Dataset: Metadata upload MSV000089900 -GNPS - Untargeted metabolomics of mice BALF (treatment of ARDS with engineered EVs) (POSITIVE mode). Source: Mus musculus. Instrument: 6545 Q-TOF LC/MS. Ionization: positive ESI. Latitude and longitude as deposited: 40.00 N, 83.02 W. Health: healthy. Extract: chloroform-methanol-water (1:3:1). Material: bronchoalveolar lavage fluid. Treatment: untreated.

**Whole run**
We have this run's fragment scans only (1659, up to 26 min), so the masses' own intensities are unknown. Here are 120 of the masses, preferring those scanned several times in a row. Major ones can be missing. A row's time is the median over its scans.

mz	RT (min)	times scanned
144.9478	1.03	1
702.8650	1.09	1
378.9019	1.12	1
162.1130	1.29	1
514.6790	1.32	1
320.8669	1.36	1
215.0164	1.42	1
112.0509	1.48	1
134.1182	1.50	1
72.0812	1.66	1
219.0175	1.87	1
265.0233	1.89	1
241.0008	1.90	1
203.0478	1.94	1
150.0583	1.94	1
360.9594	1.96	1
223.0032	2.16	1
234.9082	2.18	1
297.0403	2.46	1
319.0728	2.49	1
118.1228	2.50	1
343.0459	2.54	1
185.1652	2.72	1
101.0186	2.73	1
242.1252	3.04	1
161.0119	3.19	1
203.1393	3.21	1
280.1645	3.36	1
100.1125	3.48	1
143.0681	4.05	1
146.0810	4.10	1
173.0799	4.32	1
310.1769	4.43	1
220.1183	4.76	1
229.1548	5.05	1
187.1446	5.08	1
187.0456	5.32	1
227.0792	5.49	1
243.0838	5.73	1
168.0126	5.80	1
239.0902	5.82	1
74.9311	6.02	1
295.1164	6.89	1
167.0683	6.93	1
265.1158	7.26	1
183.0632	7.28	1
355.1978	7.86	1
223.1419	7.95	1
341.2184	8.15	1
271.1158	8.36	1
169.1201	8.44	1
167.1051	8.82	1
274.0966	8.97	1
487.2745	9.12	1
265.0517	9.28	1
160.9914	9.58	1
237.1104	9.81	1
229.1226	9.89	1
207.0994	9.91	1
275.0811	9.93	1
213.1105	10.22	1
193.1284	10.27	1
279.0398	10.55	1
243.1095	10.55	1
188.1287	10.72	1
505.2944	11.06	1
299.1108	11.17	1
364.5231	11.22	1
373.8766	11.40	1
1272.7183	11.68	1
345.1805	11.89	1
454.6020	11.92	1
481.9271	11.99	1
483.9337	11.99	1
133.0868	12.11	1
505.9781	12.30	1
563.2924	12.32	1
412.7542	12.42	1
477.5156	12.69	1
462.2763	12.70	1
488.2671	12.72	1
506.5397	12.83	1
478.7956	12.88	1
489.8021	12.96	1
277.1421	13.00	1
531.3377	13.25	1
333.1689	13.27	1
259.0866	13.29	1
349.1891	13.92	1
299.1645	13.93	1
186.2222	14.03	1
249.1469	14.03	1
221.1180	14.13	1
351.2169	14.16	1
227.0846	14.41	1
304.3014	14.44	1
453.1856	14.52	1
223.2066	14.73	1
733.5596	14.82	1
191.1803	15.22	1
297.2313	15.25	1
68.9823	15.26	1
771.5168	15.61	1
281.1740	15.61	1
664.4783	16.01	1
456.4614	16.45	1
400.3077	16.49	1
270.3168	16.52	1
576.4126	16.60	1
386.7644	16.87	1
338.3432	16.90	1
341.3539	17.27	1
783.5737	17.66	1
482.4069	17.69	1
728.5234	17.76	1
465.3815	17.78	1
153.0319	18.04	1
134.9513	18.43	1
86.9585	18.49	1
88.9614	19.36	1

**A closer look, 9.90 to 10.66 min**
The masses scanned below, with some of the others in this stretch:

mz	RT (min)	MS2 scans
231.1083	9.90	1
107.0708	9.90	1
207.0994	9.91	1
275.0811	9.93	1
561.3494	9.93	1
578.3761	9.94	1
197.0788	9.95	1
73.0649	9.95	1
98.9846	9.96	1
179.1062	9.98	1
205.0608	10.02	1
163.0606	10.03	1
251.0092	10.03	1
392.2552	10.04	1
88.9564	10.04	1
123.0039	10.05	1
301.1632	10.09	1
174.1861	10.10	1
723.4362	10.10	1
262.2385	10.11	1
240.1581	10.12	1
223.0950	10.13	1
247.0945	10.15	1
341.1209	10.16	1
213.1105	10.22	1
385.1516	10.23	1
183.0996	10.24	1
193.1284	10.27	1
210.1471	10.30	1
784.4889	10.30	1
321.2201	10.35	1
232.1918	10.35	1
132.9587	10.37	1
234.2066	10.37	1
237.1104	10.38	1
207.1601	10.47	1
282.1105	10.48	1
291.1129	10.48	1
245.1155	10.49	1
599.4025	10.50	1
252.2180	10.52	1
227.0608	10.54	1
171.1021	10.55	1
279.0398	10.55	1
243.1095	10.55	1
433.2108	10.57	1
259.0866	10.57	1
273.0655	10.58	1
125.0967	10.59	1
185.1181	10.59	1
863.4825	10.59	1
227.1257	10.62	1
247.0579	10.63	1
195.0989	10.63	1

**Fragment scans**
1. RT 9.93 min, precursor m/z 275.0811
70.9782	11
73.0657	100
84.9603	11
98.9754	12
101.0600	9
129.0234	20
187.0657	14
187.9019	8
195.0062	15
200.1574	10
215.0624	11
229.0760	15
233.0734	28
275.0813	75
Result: Losses from the precursor: CH2O2 to 229.0760, C6H10O4 to 129.0234. Ranked ion formulas (unconfirmed): C9H15N4O4S+ 0.36.

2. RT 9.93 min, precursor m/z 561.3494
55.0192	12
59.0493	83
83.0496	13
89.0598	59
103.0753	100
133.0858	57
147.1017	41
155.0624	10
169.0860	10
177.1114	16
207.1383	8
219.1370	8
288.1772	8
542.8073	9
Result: Likely formula C25H52O13 ([M+H]+, ion C25H53O13+).
Peak assignments:
  219.1370: C14H19O2+
  207.1383: C13H19O2+
  177.1114: C8H17O4+
  169.0860: C9H13O3+
  147.1017: C7H15O3+
  133.0858: C6H13O3+
  103.0753: C5H11O2+
  89.0598: C4H9O2+
  83.0496: C5H7O+
  59.0493: C3H7O+
Chance of each structure for C25H52O13 [M+H]+:
  COCCOCCOCCOCCOCCOCCOCCOCCOCCOCCOCCOCCO: 0.43
  CC(O)COCCOCCOCCOCCOCCOCCOCCOCCOCCOCCOCCO: 0.03
  something else: 0.54

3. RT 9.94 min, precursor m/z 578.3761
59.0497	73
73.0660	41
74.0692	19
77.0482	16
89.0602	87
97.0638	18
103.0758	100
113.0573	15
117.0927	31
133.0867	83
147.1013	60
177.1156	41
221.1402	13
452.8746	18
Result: Appears at about the same time as scan 2, and together they fit one molecule, C25H52O13, as [M+H]+ there and [M+NH4]+ here. The ion is then C25H56NO13+.
Peak assignments:
  221.1402: C13H19NO2+•
  177.1156: C11H15NO+•
  147.1013: C7H15O3+
  133.0867: C6H13O3+
  103.0758: C5H11O2+
  97.0638: C6H9O+
  89.0602: C4H9O2+
  73.0660: C4H9O+
  59.0497: C3H7O+

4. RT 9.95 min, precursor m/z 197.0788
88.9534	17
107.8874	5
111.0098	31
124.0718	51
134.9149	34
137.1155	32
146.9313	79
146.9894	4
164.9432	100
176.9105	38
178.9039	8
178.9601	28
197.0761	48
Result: Tentative composition C8H14NaO4+. Another ion of the same compound would help confirm this. Some main peaks are unassigned, so the spectrum may be mixed.

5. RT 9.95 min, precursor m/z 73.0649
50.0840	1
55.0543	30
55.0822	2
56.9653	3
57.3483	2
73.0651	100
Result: Likely formula C4H8O ([M+H]+, ion C4H9O+).
Peak assignments:
  73.0651: C4H9O+ (precursor)
  55.0543: C4H7+ (loss of H2O)
Chance of each structure for C4H8O [M+H]+:
  2-methylpropanal, CC(C)C=O: 0.37
  Butanone, CCC(C)=O: 0.19
  Butanal, CCCC=O: 0.09
  something else: 0.35

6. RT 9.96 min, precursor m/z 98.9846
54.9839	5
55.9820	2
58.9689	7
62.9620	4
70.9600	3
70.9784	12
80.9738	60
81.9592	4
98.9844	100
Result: Reads as inorganic or metal-containing ion.

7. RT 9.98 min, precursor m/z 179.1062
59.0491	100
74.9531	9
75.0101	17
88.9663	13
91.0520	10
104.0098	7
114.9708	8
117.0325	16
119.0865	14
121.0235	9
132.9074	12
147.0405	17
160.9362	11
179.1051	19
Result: Tentative composition C11H15O2+.
Peak assignments:
  179.1051: C11H15O2+ (precursor)
  119.0865: C9H11+ (loss of C2H4O2)
  117.0325: C8H5O+
  59.0491: C3H7O+

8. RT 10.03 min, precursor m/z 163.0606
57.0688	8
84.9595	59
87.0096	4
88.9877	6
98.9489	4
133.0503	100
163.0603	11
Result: Tentative composition C6H11O5+.
Peak assignments:
  163.0603: C6H11O5+ (precursor)
  133.0503: C5H9O4+ (loss of CH2O)
  88.9877: C2HO4+ (loss of C4H10O)
  57.0688: C4H9+

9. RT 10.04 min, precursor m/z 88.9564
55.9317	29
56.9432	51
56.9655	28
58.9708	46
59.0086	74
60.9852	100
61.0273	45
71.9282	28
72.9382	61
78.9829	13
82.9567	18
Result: Reads as inorganic or metal-containing ion.

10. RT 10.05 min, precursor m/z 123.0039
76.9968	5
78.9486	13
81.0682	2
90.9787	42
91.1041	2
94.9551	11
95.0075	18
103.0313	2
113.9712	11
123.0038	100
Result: Reads as inorganic or metal-containing ion. This scan alone may not settle the call.

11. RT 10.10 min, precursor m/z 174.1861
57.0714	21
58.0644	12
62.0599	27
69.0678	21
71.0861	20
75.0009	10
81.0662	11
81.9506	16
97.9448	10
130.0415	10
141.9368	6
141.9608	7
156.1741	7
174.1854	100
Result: Likely formula C10H23NO ([M+H]+, ion C10H24NO+).

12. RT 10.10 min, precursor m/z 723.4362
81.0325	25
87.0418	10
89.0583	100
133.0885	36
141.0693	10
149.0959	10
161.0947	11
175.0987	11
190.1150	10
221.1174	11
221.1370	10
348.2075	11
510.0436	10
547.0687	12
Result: Tentative composition C32H67O17+.

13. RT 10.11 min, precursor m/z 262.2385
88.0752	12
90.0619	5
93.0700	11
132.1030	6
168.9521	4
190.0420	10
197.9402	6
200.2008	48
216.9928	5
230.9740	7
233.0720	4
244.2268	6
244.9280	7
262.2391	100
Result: Likely formula C14H31NO3 ([M+H]+, ion C14H32NO3+).
Peak assignments:
  262.2391: C14H32NO3+ (precursor)
  244.2268: C14H30NO2+ (loss of H2O)
  200.2008: C12H26NO+ (loss of C2H6O2)
  132.1030: C6H14NO2+
  93.0700: C7H9+
  88.0752: C4H10NO+

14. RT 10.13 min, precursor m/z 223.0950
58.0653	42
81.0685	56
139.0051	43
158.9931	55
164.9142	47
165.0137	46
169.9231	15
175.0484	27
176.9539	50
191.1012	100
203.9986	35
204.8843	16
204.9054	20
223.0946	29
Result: Tentative composition C10H16NaO4+. This scan alone may not settle the call. Some main peaks are unassigned, so the spectrum may be mixed.

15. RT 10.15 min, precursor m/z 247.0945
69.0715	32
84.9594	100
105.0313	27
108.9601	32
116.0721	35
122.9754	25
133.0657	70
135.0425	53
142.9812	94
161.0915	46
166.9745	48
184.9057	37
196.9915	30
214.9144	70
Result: Tentative composition C12H16NaO4+. Some main peaks are unassigned, so the spectrum may be mixed.

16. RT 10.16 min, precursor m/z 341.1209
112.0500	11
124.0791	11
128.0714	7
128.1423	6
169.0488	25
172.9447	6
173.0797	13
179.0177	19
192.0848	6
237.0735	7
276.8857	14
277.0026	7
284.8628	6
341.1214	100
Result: No confident match or formula.

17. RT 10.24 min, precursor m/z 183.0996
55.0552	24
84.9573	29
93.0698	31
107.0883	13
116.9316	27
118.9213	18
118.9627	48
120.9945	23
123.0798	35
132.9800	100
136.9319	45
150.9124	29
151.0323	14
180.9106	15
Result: Unknown.

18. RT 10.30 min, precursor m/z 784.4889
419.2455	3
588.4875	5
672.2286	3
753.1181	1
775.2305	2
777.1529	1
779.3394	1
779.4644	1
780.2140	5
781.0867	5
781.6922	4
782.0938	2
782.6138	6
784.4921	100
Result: Tentative composition C34H74NO18+. This scan alone may not settle the call.

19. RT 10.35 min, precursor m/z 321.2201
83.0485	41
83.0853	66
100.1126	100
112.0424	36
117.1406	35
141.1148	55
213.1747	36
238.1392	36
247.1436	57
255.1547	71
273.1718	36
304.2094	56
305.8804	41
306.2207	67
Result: Unknown.

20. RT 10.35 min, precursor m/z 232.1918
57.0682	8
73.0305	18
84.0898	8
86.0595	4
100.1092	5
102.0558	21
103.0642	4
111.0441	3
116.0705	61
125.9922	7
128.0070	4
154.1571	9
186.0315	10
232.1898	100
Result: Ion formula C12H26NO3+; adduct and structure open. This scan alone may not settle the call.
Peak assignments:
  232.1898: C12H26NO3+ (precursor)
  116.0705: C5H10NO2+
  111.0441: C6H7O2+
  102.0558: C4H8NO2+
  86.0595: C4H8NO+

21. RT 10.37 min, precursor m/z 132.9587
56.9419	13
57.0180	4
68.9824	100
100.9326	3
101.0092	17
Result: Reads as inorganic or metal-containing ion.

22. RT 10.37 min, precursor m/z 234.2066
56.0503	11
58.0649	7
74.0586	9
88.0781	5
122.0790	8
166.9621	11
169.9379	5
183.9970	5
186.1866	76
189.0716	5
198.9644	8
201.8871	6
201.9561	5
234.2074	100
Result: Likely formula C12H27NO3 ([M+H]+, ion C12H28NO3+).
Peak assignments:
  234.2074: C12H28NO3+ (precursor)
  186.1866: C11H24NO+ (loss of CH4O2)
  58.0649: C3H8N+
  56.0503: C3H6N+

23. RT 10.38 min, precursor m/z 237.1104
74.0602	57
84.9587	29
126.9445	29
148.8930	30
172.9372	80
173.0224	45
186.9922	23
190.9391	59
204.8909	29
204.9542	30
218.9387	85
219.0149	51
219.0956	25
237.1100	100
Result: Unassigned.

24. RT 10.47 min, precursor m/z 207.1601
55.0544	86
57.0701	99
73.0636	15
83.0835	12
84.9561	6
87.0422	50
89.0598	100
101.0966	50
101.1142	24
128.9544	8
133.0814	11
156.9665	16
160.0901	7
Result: Likely Triethylene glycol monobutyl ether, CCCCOCCOCCOCCO (C10H22O4, [M+H]+). Class: Organooxygen compounds.
Peak assignments:
  101.0966: C6H13O+ (piece *CCOCCCC)
  89.0598: C4H9O2+ (piece *CCOCCO)
  73.0636: C4H9O+ (piece *OCCCC)
  57.0701: C4H9+ (piece *CCCC)
  55.0544: C4H7+
Chance of each structure for C10H22O4 [M+H]+:
  Triethylene glycol monobutyl ether, CCCCOCCOCCOCCO: 0.87
  something else: 0.13

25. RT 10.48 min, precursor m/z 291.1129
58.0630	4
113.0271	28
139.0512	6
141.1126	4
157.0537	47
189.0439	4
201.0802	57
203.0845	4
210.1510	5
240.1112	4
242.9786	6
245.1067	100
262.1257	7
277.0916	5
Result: Losses from the precursor: CH2O2 to 245.1067. Ranked ion formulas (unconfirmed): C10H19N4O4S+ 0.47.

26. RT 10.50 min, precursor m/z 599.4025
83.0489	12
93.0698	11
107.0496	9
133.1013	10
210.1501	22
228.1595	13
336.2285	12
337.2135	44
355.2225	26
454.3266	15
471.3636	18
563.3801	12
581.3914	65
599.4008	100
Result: Likely formula C30H54N4O8 ([M+H]+, ion C30H55N4O8+). This scan alone may not settle the call.
Peak assignments:
  599.4008: C30H55N4O8+ (precursor)
  581.3914: C30H53N4O7+ (loss of H2O)
  563.3801: C30H51N4O6+ (loss of 2 H2O)
  454.3266: C24H44N3O5+
  355.2225: C18H31N2O5+
  337.2135: C18H29N2O4+
  336.2285: C18H30N3O3+
  228.1595: C12H22NO3+
  210.1501: C12H20NO2+
  133.1013: C10H13+
  107.0496: C7H7O+
  93.0698: C7H9+
  83.0489: C5H7O+
Chance of each structure for C30H54N4O8 [M+H]+:
  O=C(O)CCCCC(=O)NCCCCCCNC(=O)CCCCC(=O)NCCCCCCNC(=O)CCCCC(=O)O (in silico): 0.10
  O=C(O)CCCCCNC(=O)CCCCCNC(=O)CCCCCNC(=O)CCCCCNC(=O)CCCCC(=O)O: 0.04
  something else: 0.86

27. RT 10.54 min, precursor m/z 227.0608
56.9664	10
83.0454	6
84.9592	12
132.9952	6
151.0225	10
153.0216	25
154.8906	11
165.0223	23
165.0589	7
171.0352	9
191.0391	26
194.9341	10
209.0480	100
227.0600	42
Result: Reads as calcium adduct ion (CaC9H15O4+).

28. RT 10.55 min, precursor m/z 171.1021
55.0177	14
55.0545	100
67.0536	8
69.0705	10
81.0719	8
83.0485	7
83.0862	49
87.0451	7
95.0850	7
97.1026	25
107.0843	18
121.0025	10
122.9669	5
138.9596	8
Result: Ion formula C9H15O3+; adduct and structure open. Class: Lactones.
Peak assignments:
  107.0843: C8H11+ (loss of CH2O2 + H2O)
  95.0850: C7H11+ (loss of C2H4O3)
  87.0451: C4H7O2+ (loss of C5H8O)
  83.0862: C6H11+ (loss of C3H4O3)
  83.0485: C5H7O+ (loss of C4H8O2)
  69.0705: C5H9+
  67.0536: C5H7+
  55.0545: C4H7+
  55.0177: C3H3O+

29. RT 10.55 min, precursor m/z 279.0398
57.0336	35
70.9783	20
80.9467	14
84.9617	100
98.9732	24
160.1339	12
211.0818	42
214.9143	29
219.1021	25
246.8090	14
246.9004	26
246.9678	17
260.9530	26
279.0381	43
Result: No annotation.

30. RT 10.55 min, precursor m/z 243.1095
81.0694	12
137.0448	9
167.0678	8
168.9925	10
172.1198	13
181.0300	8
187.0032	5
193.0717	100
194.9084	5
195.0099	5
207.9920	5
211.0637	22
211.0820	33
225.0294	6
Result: Tentative composition C9H15N4O4+.
Peak assignments:
  211.0820: C8H11N4O3+ (loss of CH4O)
  193.0717: C8H9N4O2+
  137.0448: C5H5N4O+
  81.0694: C6H9+

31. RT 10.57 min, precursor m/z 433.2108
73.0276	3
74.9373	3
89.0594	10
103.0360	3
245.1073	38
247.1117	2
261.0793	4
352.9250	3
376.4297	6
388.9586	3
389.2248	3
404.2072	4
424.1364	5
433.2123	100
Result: No confident match or formula.

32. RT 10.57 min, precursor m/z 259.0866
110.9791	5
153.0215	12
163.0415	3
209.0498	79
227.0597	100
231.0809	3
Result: Reads as metal adduct ion.

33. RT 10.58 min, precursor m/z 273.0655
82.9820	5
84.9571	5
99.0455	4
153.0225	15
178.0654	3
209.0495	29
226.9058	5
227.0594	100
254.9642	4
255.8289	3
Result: Losses from the precursor: CH2O2 to 227.0594, CH2O2 + H2O to 209.0495. Ranked ion formulas (unconfirmed): C9H13N4O4S+ 0.67. If right, neutral C9H12N4O4S, [M+H]+. If C9H13N4O4S+: fragment formulas: 227.0594 C8H11N4O2S+, 209.0495 C8H9N4OS+.

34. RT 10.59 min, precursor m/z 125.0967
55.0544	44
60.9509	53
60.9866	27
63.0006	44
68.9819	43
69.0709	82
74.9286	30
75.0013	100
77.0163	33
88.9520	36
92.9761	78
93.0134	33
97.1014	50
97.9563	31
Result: Tentative composition C8H13O+. Some main peaks are unassigned, so the spectrum may be mixed.

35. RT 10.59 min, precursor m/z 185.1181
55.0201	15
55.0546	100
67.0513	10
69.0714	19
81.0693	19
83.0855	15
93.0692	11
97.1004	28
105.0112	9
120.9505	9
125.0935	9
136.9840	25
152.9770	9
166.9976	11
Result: Ion formula C10H17O3+; adduct and structure open.
Peak assignments:
  97.1004: C7H13+ (loss of C3H4O3)
  93.0692: C7H9+ (loss of C3H8O3)
  83.0855: C6H11+
  81.0693: C6H9+
  55.0546: C4H7+

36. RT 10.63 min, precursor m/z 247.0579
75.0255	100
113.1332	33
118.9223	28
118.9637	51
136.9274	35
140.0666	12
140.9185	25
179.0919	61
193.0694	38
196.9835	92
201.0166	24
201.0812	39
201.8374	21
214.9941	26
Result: Losses from the precursor: C2H6O to 201.0166.

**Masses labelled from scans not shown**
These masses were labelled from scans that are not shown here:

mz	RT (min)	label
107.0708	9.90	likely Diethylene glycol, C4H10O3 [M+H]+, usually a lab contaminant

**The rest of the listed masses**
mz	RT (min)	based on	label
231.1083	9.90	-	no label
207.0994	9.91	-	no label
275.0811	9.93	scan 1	no label
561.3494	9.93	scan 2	probably C25H52O13 [M+H]+
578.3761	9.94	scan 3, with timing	probably [M+NH4]+ of the molecule that gives 561.3494 (C25H52O13)
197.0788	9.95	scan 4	tentatively C8H14NaO4+ (the spectrum may be mixed)
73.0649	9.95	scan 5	probably C4H8O [M+H]+
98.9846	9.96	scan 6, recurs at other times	probably an inorganic or metal-containing ion (perhaps background, or a peak's tail)
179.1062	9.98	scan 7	tentatively C11H15O2+
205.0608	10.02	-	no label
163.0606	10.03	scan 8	tentatively C6H11O5+
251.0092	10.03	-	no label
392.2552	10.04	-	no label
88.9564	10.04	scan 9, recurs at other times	probably an inorganic or metal-containing ion (perhaps background, or a peak's tail)
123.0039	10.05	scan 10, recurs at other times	probably an inorganic or metal-containing ion (perhaps background, or a peak's tail)
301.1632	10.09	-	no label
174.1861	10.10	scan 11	probably C10H23NO [M+H]+
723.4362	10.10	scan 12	tentatively C32H67O17+
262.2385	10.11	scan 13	probably C14H31NO3 [M+H]+
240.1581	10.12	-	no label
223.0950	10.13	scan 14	tentatively C10H16NaO4+ (the spectrum may be mixed)
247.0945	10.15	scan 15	tentatively C12H16NaO4+ (the spectrum may be mixed)
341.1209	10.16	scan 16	no label
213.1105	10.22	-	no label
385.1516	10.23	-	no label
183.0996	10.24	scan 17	no label
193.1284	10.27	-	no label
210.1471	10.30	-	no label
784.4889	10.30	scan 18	tentatively C34H74NO18+
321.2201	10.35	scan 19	no label
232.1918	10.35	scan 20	probably C12H26NO3+
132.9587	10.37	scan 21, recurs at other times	probably an inorganic or metal-containing ion (perhaps background, or a peak's tail)
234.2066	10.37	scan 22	probably C12H27NO3 [M+H]+
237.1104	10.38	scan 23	no label
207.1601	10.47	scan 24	likely Triethylene glycol monobutyl ether, C10H22O4 [M+H]+, usually a lab contaminant
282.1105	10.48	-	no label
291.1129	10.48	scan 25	no label
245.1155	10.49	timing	probably [M+K]+ of the molecule that gives 207.1601 (likely Triethylene glycol monobutyl ether), usually a lab contaminant
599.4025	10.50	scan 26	probably C30H54N4O8 [M+H]+
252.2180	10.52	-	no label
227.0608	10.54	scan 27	probably a calcium adduct ion
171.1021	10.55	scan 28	C9H15O3+
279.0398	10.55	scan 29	no label
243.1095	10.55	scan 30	tentatively C9H15N4O4+
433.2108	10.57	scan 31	no label
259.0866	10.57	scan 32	probably a metal adduct ion
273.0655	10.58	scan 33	no label
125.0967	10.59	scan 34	tentatively C8H13O+ (the spectrum may be mixed)
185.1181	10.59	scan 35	C10H17O3+
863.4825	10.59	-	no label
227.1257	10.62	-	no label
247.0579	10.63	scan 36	no label
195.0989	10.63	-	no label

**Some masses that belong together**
- At 9.93 min, 2 masses probably come from one molecule, C25H52O13: 561.3494 [M+H]+ and 578.3761 [M+NH4]+.
- At 10.47 min, 2 masses probably come from one molecule, likely Triethylene glycol monobutyl ether (C10H22O4), usually a lab contaminant: 207.1601 [M+H]+ and 245.1155 [M+K]+.